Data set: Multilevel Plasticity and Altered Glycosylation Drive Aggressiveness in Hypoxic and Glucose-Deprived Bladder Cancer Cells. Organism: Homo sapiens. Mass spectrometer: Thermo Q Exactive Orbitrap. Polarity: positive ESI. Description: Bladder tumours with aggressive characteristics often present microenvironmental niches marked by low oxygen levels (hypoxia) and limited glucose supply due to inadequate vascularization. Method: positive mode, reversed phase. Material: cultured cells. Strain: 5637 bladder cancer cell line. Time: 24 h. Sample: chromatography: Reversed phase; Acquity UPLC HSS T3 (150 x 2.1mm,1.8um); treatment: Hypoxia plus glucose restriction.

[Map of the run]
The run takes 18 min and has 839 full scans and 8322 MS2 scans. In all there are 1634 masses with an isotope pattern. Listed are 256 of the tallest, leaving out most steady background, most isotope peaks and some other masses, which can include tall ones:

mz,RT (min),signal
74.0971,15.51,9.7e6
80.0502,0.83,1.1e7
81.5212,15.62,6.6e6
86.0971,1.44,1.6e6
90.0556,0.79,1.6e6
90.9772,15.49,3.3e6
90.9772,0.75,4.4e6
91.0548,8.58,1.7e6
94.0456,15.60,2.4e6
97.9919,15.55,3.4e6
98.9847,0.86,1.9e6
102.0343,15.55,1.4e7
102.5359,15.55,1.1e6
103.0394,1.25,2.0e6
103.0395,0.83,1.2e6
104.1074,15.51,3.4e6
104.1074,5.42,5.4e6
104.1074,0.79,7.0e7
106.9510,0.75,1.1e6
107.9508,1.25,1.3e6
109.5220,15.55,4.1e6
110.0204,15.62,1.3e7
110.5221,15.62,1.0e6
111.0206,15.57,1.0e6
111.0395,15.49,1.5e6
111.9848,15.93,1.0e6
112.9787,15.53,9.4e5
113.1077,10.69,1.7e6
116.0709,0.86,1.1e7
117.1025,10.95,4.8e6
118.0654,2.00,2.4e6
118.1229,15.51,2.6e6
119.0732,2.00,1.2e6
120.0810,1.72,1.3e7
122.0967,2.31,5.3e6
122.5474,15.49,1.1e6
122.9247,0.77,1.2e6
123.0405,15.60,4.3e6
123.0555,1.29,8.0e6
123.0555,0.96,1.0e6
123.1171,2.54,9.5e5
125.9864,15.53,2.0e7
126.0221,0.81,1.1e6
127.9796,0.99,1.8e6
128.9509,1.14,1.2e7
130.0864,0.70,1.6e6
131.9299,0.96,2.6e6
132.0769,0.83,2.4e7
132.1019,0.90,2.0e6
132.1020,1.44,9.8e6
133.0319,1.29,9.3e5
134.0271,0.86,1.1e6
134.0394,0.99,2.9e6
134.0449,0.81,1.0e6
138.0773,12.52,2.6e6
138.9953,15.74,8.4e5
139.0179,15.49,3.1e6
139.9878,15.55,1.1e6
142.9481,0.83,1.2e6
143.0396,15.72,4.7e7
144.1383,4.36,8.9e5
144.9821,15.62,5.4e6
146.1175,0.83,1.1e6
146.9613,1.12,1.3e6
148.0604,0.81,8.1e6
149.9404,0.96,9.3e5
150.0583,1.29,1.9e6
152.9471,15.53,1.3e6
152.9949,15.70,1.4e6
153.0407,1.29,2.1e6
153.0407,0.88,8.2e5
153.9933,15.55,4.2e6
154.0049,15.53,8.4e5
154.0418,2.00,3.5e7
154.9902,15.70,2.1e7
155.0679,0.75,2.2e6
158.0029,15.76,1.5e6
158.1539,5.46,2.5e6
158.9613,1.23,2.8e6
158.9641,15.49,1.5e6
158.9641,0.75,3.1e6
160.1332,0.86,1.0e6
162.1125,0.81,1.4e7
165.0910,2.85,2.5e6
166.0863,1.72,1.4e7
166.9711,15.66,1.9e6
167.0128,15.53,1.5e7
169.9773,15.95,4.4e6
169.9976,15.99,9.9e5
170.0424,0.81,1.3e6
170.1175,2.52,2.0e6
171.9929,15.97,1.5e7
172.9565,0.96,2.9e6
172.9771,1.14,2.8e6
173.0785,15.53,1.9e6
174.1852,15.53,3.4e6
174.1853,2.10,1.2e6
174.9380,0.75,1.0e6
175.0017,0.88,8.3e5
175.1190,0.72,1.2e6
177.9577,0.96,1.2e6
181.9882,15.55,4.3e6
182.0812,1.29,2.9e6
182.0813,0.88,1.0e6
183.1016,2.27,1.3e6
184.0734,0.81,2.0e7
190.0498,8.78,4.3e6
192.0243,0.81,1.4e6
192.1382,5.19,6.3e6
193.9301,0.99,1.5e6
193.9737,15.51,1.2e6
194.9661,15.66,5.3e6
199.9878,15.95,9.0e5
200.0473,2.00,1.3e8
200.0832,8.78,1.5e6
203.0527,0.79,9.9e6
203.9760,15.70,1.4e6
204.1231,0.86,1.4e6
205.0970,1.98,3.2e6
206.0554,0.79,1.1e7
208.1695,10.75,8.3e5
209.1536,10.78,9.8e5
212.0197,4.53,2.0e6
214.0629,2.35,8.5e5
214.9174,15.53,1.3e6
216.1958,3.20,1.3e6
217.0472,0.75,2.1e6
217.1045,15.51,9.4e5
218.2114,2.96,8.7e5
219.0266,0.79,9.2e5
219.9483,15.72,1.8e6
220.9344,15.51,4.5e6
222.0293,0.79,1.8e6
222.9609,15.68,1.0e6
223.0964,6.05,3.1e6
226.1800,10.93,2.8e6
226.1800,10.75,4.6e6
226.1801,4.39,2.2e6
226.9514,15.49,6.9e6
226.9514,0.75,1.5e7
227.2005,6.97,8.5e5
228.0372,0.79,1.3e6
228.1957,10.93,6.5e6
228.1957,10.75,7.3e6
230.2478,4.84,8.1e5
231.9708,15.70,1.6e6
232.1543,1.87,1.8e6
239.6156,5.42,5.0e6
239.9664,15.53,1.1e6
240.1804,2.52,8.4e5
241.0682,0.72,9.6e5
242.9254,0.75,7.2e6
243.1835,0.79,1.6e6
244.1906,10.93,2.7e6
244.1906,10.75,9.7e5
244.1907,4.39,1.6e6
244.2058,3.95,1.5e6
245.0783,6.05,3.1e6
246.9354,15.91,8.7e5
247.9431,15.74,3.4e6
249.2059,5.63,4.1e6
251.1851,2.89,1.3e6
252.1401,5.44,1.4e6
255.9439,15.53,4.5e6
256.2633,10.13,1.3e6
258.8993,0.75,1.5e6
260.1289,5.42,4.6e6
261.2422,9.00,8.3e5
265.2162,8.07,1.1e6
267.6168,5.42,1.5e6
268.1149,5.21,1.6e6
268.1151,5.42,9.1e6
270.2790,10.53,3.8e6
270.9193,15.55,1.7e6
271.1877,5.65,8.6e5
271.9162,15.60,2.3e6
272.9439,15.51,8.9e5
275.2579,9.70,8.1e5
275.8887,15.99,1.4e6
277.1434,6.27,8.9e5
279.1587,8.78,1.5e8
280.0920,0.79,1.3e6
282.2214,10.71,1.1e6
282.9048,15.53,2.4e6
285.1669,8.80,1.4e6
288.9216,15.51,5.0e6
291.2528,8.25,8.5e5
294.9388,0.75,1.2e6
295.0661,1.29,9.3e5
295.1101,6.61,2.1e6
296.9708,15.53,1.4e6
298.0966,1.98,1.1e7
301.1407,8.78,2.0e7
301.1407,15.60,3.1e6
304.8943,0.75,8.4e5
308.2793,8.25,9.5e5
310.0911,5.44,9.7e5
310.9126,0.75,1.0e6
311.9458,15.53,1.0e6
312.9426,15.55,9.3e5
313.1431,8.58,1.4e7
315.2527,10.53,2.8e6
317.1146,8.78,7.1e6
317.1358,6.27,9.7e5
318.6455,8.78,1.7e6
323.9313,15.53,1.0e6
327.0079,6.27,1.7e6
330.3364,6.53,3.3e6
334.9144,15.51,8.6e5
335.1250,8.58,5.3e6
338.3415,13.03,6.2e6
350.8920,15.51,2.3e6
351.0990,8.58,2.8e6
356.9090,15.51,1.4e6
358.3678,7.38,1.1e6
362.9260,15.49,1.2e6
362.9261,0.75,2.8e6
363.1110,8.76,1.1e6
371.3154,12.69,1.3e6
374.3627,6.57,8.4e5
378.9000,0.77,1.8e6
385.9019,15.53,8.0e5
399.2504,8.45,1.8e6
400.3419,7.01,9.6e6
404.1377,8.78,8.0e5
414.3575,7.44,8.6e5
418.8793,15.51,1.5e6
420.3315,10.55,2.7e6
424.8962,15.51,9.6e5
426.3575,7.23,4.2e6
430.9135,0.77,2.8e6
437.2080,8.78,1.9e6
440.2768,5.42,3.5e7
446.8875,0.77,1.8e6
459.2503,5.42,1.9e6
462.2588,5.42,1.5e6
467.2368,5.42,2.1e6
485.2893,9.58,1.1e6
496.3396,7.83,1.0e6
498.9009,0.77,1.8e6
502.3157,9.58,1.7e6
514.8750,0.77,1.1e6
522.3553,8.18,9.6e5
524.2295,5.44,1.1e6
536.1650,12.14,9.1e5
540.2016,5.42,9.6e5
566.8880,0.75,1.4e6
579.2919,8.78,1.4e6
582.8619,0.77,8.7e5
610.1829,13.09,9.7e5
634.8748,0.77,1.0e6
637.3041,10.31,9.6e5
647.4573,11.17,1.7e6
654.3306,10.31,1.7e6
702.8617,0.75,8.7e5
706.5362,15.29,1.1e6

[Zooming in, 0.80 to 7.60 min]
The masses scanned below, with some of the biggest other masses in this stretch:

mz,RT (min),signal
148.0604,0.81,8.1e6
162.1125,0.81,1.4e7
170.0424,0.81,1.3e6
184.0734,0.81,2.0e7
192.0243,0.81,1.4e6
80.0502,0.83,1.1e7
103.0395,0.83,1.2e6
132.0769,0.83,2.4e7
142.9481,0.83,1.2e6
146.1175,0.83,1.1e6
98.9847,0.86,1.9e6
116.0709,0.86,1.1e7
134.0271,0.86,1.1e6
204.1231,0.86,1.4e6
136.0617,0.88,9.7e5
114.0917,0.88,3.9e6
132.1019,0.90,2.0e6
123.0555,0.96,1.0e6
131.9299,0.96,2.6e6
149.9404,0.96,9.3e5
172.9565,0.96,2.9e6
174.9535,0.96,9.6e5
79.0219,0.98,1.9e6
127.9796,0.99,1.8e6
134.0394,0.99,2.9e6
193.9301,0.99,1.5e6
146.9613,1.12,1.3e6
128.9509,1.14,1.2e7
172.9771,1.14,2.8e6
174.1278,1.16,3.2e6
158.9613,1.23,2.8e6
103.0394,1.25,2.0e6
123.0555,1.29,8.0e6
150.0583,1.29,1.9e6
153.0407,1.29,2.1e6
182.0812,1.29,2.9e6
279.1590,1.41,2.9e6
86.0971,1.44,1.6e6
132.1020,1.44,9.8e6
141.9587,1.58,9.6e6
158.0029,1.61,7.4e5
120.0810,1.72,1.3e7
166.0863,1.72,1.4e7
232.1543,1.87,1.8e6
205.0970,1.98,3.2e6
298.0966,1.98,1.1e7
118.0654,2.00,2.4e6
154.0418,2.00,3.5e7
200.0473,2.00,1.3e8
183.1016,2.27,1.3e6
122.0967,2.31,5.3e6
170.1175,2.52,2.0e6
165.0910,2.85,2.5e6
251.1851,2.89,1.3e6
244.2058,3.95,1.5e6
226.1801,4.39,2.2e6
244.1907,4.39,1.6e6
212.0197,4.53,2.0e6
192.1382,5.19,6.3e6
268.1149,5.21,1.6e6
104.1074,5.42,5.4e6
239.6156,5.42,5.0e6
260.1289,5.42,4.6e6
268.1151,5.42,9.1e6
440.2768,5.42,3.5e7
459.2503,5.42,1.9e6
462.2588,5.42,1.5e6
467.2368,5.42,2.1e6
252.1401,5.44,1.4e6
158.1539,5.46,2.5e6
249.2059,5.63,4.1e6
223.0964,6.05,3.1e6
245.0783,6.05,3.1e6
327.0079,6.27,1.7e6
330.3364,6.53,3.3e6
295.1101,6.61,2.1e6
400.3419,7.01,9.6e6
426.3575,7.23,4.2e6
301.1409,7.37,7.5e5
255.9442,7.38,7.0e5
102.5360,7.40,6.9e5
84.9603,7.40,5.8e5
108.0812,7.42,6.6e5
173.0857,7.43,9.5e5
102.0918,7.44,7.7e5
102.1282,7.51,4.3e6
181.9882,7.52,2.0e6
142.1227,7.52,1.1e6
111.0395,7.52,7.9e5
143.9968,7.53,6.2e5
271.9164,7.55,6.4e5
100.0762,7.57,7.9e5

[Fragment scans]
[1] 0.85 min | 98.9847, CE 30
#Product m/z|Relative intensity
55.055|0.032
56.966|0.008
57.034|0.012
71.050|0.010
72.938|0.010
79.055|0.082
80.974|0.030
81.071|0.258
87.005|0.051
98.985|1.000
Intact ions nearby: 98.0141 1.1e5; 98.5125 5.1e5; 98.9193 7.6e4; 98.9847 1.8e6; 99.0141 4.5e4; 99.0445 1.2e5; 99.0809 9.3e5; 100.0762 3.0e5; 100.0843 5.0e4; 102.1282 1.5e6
Mass differences fit H2O to 80.974.

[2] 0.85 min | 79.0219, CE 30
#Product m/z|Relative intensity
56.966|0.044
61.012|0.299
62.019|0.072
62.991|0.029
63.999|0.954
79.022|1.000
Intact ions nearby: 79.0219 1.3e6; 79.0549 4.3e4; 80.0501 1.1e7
Tentative composition C2H7OS+.
Assigned peaks: 61.012 = C2H5S+ | 79.022 = C2H7OS+ (precursor)
Ranked candidates for C2H6OS [M+H]+: Dimethyl sulfoxide, C[S+](C)[O-] 0.41 | 2-Mercaptoethanol, OCCS 0.04 | other 0.55

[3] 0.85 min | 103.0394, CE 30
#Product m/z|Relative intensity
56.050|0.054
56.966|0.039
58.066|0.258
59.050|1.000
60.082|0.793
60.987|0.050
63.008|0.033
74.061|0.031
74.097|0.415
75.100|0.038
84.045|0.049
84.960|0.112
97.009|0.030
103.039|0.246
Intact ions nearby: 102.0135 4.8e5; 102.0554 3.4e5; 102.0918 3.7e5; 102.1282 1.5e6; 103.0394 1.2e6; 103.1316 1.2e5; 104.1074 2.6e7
Tentative composition C4H7O3+. May be an in-source fragment.

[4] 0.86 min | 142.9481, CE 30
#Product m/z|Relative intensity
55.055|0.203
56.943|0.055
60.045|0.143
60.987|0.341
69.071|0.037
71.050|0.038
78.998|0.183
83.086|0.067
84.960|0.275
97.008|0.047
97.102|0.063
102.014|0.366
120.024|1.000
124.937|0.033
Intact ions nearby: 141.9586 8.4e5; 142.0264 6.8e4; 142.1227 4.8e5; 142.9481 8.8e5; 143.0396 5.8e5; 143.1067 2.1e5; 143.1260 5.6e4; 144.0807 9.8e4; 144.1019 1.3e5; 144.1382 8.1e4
No annotation. The spectrum may be mixed.

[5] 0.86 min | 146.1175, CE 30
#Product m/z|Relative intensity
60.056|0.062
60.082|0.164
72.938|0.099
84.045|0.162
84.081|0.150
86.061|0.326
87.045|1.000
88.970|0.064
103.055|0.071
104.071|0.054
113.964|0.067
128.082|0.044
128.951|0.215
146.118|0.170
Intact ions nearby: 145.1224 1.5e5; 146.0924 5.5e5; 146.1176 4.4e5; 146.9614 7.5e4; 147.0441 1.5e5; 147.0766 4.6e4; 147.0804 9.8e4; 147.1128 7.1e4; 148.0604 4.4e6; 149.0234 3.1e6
Ion formula C7H16NO2+; adduct and structure open. This scan alone may not settle the call. The spectrum may be mixed.
Assigned peaks: 60.082 = C3H10N+ | 84.045 = C4H6NO+ | 84.081 = C5H10N+ | 86.061 = C4H8NO+ | 87.045 = C4H7O2+ | 104.071 = C4H10NO2+ | 146.118 = C7H16NO2+ (precursor)

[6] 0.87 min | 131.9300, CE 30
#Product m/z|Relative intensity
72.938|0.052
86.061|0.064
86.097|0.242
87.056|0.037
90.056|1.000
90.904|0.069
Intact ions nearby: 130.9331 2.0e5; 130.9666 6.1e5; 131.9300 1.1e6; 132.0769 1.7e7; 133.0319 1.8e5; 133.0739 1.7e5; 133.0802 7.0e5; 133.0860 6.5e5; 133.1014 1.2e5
No confident match or formula. The spectrum may be mixed.

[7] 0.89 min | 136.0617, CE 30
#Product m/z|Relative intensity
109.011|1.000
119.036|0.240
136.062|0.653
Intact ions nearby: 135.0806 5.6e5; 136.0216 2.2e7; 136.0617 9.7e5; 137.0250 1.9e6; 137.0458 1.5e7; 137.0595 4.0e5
Ion formula C5H6N5+; adduct and structure open. This scan alone may not settle the call. The spectrum may be mixed.

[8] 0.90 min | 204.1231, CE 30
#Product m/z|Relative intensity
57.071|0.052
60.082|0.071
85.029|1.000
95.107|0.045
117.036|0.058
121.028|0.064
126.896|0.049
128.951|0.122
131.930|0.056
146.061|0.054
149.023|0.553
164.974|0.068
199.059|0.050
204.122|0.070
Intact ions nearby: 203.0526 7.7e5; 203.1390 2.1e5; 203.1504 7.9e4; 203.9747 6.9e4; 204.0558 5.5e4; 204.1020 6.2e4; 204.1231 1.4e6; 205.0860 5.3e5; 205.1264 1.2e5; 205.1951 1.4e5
Ion formula C9H18NO4+; adduct and structure open. This scan alone may not settle the call.
Assigned peaks: 57.071 = C4H9+ | 60.082 = C3H10N+ | 85.029 = C4H5O2+ | 204.122 = C9H18NO4+ (precursor)

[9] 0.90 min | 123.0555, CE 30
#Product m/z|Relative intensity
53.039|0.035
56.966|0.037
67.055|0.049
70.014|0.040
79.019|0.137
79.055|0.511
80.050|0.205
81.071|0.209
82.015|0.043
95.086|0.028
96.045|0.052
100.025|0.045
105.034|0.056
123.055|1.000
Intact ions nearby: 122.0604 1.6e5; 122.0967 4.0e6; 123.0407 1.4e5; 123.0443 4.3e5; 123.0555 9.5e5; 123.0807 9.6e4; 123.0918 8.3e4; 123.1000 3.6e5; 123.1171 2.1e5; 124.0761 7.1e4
[M+H]+ of C6H6N2O: Nicotinamide, NC(=O)c1cccnc1. The spectrum may be mixed.

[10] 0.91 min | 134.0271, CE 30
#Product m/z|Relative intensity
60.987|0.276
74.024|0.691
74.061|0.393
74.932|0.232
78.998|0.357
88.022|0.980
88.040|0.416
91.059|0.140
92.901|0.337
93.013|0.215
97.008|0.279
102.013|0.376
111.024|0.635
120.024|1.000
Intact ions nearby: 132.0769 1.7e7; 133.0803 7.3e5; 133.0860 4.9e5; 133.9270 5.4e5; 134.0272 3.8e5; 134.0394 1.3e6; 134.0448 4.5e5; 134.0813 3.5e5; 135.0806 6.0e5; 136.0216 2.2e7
Ion formula C4H8NO2S+; adduct and structure open. The spectrum may be mixed.

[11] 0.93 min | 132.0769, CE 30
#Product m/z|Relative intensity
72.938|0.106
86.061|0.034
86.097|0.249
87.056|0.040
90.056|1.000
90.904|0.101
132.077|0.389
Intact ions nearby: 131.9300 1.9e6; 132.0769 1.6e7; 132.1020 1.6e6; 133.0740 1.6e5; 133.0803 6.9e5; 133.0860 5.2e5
[M+H]+ of C4H9N3O2, probably Creatine, CN(CC(=O)O)C(=N)N. Class: Carboxylic acids and derivatives.
Assigned peaks: 90.056 = C3H8NO2+ | 132.077 = C4H10N3O2+ (precursor)
Ranked candidates for C4H9N3O2 [M+H]+: Creatine, CN(CC(=O)O)C(=N)N 0.87 | other 0.13

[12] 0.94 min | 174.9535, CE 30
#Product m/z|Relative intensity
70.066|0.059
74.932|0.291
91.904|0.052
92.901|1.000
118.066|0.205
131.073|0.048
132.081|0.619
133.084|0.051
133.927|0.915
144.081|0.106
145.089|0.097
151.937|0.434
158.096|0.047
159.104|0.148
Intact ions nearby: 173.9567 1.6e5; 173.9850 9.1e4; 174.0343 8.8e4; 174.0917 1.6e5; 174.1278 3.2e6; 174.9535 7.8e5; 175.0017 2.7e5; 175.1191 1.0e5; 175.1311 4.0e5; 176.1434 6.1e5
Not annotated. The spectrum may be mixed.

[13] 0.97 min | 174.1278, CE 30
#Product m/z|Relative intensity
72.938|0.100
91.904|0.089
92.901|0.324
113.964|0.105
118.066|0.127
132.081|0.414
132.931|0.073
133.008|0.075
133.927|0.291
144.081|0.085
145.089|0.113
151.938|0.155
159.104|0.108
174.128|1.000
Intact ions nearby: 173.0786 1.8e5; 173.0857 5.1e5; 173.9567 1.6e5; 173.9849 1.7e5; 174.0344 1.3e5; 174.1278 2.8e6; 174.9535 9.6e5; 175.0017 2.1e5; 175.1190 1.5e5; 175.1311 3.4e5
[M+H]+ of C12H15N, probably 2,2,4-Trimethyl-1,2-dihydroquinoline, CC1=CC(C)(C)Nc2ccccc21.

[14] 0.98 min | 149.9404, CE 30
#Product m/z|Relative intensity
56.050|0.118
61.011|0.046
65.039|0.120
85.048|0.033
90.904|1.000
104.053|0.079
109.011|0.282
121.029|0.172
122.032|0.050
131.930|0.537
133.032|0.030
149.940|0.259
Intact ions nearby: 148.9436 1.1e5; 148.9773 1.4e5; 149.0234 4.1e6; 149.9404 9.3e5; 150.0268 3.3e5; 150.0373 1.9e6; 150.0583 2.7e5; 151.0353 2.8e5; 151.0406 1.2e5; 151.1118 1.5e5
Mass differences fit H2O to 131.930. The spectrum may be mixed.

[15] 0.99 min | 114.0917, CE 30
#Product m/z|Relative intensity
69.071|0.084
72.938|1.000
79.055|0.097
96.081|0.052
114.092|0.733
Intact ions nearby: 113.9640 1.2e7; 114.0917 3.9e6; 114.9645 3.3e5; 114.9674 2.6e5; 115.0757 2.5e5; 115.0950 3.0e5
Tentative composition C6H12NO+. Much of the strong signal is not assigned to this ion. The spectrum may be mixed.

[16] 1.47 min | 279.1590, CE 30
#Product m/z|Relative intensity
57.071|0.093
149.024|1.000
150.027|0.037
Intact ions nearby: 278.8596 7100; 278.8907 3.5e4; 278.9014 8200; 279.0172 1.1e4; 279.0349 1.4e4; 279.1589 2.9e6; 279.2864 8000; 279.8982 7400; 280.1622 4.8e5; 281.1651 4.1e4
Tentatively Dibutyl phthalate, CCCCOC(=O)c1ccccc1C(=O)OCCCC or a related isomer (C16H22O4, [M+H]+). Class: Benzene and substituted derivatives.
Assigned peaks: 57.071 = C4H9+ | 149.024 = C8H5O3+

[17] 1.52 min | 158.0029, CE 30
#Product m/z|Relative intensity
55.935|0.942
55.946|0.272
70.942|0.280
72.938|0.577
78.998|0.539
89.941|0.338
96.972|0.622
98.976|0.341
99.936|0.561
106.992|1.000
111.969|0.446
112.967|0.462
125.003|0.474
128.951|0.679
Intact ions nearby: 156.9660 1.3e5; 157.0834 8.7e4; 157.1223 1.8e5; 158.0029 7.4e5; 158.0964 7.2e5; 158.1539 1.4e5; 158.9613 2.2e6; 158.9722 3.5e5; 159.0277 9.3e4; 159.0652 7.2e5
Likely inorganic or metal-containing ion. The spectrum may be mixed.

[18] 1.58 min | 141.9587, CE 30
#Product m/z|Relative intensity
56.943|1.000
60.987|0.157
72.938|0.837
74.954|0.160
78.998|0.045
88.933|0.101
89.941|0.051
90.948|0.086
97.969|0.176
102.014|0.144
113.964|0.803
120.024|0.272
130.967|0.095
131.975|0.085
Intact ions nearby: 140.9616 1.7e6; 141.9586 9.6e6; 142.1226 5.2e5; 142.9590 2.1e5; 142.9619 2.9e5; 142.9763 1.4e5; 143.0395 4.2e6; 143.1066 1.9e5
Likely inorganic or metal-containing ion.

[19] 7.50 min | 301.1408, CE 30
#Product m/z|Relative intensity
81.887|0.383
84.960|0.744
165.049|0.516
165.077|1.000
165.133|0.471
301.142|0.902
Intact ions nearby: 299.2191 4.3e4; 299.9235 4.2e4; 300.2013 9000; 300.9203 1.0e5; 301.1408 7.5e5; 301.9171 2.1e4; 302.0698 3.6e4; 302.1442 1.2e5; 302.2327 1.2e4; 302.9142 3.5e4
Ion formula C16H22NaO4+; adduct and structure open. This ion alone may not settle the call. Much of the strong signal is not assigned to this ion.

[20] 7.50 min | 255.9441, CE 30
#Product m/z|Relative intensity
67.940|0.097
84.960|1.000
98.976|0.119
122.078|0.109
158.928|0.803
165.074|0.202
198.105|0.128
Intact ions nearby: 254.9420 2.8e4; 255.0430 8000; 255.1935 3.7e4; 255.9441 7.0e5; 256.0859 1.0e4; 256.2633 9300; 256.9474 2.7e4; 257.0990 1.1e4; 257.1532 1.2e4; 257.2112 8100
Likely inorganic or metal-containing ion.

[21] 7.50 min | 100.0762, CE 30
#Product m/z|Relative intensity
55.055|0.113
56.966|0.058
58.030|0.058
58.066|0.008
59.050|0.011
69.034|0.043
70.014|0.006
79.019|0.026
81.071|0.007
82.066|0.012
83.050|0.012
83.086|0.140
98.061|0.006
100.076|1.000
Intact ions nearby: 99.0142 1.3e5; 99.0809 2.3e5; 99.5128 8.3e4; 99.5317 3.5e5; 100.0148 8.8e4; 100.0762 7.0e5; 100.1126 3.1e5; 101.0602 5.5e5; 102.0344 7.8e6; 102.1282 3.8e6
Tentative composition C5H10NO+. The spectrum may be mixed.

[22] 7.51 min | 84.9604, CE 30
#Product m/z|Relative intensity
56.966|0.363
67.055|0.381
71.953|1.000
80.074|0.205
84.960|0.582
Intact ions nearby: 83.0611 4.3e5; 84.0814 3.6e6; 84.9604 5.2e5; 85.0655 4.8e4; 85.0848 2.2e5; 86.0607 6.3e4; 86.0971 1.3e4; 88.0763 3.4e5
Likely inorganic or metal-containing ion.

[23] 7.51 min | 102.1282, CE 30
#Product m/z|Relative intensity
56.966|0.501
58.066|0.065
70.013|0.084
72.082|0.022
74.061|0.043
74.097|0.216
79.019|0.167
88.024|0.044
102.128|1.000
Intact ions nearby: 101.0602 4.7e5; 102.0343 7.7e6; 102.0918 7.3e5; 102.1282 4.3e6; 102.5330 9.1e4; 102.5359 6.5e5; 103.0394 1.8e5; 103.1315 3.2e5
Tentative composition C6H16N+. The call may need more than this one scan. The spectrum may be mixed.

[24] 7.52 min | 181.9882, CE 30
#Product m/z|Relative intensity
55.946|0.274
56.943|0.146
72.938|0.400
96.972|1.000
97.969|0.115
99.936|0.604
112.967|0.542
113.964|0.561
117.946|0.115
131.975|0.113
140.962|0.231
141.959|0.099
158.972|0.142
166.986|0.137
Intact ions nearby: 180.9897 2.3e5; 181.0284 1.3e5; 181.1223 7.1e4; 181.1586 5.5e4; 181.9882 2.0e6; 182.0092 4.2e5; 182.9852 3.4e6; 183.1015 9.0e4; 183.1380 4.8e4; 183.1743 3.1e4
Likely inorganic or metal-containing ion.

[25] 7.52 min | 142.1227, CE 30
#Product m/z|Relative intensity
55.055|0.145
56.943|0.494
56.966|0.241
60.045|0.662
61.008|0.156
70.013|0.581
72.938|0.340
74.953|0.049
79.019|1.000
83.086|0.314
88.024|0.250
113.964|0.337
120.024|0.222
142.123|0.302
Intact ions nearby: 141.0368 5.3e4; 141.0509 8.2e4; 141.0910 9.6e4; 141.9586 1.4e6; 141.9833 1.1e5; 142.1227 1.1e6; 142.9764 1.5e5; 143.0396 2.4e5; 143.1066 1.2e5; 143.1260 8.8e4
Tentative composition C8H16NO+. Much of the strong signal is not assigned to this ion. The spectrum may be mixed.

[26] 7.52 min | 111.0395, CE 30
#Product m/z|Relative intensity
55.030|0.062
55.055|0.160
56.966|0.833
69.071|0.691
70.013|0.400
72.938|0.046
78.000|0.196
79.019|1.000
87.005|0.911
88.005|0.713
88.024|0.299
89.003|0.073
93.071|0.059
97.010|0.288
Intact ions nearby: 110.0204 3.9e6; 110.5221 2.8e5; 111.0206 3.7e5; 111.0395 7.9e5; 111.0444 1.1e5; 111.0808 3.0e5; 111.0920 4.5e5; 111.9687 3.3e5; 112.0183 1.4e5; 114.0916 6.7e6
No annotation. The spectrum may be mixed.

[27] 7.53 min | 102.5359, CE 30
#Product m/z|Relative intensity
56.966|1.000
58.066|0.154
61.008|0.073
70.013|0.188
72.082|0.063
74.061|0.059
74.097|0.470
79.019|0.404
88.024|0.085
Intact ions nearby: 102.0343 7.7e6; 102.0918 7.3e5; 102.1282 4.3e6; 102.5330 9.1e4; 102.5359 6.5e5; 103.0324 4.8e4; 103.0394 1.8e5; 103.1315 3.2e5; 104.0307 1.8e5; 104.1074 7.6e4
Unassigned. The spectrum may be mixed.

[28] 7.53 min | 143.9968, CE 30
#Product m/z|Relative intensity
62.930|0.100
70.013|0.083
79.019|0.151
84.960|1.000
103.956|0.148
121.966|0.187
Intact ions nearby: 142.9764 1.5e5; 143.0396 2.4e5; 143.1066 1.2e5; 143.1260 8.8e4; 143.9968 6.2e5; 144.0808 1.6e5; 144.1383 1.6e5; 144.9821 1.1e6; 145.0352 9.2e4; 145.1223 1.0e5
Likely inorganic or metal-containing ion.

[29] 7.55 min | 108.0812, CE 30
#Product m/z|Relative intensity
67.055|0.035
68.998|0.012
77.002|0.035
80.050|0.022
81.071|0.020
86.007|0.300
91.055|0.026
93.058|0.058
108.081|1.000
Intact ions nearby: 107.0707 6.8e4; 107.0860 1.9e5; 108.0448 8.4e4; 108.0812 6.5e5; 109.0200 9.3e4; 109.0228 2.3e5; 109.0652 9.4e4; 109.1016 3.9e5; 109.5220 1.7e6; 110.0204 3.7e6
Ion formula C7H10N+; adduct and structure open. This scan alone may not settle the call.

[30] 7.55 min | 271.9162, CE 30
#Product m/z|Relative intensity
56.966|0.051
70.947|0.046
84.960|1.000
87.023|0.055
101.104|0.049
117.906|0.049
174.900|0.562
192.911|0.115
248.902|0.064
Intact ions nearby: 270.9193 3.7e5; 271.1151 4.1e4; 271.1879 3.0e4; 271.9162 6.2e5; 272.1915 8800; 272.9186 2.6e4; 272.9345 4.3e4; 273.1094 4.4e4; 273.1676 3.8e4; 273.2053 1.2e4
Likely inorganic or metal-containing ion.

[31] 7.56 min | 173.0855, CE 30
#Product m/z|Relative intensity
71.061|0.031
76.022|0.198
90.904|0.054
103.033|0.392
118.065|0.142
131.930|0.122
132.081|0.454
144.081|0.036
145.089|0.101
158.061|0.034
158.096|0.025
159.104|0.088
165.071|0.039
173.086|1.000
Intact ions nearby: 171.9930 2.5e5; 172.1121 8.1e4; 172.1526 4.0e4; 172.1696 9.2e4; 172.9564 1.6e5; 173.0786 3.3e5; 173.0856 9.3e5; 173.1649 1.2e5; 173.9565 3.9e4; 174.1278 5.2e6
Tentative composition C6H13N4S+.

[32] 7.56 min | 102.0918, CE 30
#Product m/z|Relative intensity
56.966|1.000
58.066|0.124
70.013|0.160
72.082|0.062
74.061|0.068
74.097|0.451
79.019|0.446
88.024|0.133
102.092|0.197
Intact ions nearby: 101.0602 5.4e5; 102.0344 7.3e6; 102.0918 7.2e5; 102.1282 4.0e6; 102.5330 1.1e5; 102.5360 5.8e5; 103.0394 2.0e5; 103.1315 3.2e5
Mass differences fit CO to 74.097. Fragments with one fitting formula: 74.097 C4H12N+, 74.061 C3H8NO+, 72.082 C4H10N+, 58.066 C3H8N+. The spectrum may be mixed.

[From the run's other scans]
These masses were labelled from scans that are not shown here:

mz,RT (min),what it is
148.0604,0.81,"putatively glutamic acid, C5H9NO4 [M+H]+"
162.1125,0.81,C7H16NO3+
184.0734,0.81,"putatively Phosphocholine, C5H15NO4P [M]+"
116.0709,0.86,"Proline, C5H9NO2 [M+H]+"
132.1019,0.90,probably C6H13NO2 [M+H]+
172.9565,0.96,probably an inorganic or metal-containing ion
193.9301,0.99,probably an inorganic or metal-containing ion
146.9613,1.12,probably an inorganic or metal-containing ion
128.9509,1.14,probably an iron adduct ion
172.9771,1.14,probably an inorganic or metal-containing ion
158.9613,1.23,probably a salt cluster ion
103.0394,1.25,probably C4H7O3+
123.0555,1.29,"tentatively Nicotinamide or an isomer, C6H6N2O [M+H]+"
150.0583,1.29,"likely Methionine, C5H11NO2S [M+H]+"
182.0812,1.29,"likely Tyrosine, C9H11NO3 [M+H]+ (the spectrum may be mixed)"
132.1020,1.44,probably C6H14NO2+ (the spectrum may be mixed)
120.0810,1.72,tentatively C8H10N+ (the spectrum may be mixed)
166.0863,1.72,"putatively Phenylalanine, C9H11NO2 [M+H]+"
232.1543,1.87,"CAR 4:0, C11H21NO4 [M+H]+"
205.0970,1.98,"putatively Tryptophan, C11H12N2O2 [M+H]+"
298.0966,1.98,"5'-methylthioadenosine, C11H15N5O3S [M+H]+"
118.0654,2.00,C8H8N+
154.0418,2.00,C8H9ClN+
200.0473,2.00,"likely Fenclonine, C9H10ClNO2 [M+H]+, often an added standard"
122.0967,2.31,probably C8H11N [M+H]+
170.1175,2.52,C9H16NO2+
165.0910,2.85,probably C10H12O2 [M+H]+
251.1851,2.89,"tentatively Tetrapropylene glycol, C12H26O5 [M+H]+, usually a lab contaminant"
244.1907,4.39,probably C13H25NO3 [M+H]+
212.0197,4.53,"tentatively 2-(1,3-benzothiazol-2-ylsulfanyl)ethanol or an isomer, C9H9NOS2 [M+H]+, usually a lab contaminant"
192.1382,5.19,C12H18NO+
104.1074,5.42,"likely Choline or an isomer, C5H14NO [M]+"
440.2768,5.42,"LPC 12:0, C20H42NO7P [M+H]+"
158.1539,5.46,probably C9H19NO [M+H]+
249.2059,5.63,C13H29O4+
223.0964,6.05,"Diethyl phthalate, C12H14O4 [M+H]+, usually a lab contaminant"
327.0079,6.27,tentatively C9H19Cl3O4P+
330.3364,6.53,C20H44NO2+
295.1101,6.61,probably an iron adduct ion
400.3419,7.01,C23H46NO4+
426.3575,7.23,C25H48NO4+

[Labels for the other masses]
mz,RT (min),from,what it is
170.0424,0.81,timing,probably [M+Na]+ of the molecule that gives 148.0604 (putatively glutamic acid)
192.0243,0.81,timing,probably [M+2Na-H]+ of the molecule that gives 148.0604 (putatively glutamic acid)
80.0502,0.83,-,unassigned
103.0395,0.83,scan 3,tentatively C4H7O3+
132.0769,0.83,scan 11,"likely Creatine, C4H9N3O2 [M+H]+"
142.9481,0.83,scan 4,unassigned
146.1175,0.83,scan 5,probably C7H16NO2+ (the spectrum may be mixed)
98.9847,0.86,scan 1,unassigned
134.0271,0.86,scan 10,probably C4H8NO2S+ (the spectrum may be mixed)
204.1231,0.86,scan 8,probably C9H18NO4+
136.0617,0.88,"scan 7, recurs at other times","probably C5H6N5+ (the spectrum may be mixed) (perhaps background, or a peak's tail)"
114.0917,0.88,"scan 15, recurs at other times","tentatively C6H12NO+ (the spectrum may be mixed) (perhaps background, or a peak's tail)"
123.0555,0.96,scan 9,"likely Nicotinamide, C6H6N2O [M+H]+ (the spectrum may be mixed)"
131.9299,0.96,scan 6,unassigned
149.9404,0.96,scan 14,unassigned
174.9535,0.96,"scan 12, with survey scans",probably an isotope peak of 172.9565
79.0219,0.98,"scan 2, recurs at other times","tentatively C2H7OS+ (perhaps background, or a peak's tail)"
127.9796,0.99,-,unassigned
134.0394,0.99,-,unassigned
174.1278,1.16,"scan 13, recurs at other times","likely 2,2,4-Trimethyl-1,2-dihydroquinoline, C12H15N [M+H]+, usually a lab contaminant (perhaps background, or a peak's tail)"
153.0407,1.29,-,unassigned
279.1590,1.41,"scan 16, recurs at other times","tentatively Dibutyl phthalate or an isomer, C16H22O4 [M+H]+, usually a lab contaminant (perhaps background, or a peak's tail)"
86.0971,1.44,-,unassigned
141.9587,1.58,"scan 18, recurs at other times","probably an inorganic or metal-containing ion (perhaps background, or a peak's tail)"
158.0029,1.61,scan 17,probably an inorganic or metal-containing ion
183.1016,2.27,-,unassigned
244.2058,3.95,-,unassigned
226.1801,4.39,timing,probably [M+H-H2O]+ of the molecule that gives 244.1907 (C13H25NO3)
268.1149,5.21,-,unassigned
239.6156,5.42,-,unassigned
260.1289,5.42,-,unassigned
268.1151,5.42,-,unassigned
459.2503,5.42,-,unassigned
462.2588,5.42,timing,probably [M+Na]+ of the molecule that gives 440.2768 (LPC 12:0)
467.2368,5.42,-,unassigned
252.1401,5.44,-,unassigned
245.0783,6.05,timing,"probably [M+Na]+ of the molecule that gives 223.0964 (Diethyl phthalate), usually a lab contaminant"
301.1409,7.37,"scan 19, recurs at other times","probably C16H22NaO4+ (the spectrum may be mixed) (perhaps background, or a peak's tail)"
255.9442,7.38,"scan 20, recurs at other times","probably an inorganic or metal-containing ion (perhaps background, or a peak's tail)"
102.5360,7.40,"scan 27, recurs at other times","unassigned (perhaps background, or a peak's tail)"
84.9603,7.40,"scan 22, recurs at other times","probably an inorganic or metal-containing ion (perhaps background, or a peak's tail)"
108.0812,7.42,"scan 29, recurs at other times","probably C7H10N+ (perhaps background, or a peak's tail)"
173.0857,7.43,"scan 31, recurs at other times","tentatively C6H13N4S+ (perhaps background, or a peak's tail)"
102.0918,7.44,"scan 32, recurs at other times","unassigned (perhaps background, or a peak's tail)"
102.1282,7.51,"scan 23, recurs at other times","tentatively C6H16N+ (the spectrum may be mixed) (perhaps background, or a peak's tail)"
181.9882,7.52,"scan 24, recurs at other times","probably an inorganic or metal-containing ion (perhaps background, or a peak's tail)"
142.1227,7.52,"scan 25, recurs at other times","tentatively C8H16NO+ (the spectrum may be mixed) (perhaps background, or a peak's tail)"
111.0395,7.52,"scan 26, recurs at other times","unassigned (perhaps background, or a peak's tail)"
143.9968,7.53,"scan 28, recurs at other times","probably an inorganic or metal-containing ion (perhaps background, or a peak's tail)"
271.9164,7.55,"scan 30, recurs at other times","probably an inorganic or metal-containing ion (perhaps background, or a peak's tail)"
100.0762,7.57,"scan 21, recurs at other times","tentatively C5H10NO+ (the spectrum may be mixed) (perhaps background, or a peak's tail)"

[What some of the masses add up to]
- At 0.81 min, 3 masses probably come from one molecule, putatively glutamic acid (C5H9NO4): 148.0604 [M+H]+, 170.0424 [M+Na]+ and 192.0243 [M+2Na-H]+.
- At 4.39 min, 2 masses probably come from one molecule, C13H25NO3: 244.1907 [M+H]+ and 226.1801 [M+H-H2O]+.
- At 5.42 min, 2 masses probably come from one molecule, LPC 12:0 (C20H42NO7P): 440.2768 [M+H]+ and 462.2588 [M+Na]+.
- At 6.05 min, 2 masses probably come from one molecule, Diethyl phthalate (C12H14O4), usually a lab contaminant: 223.0964 [M+H]+ and 245.0783 [M+Na]+.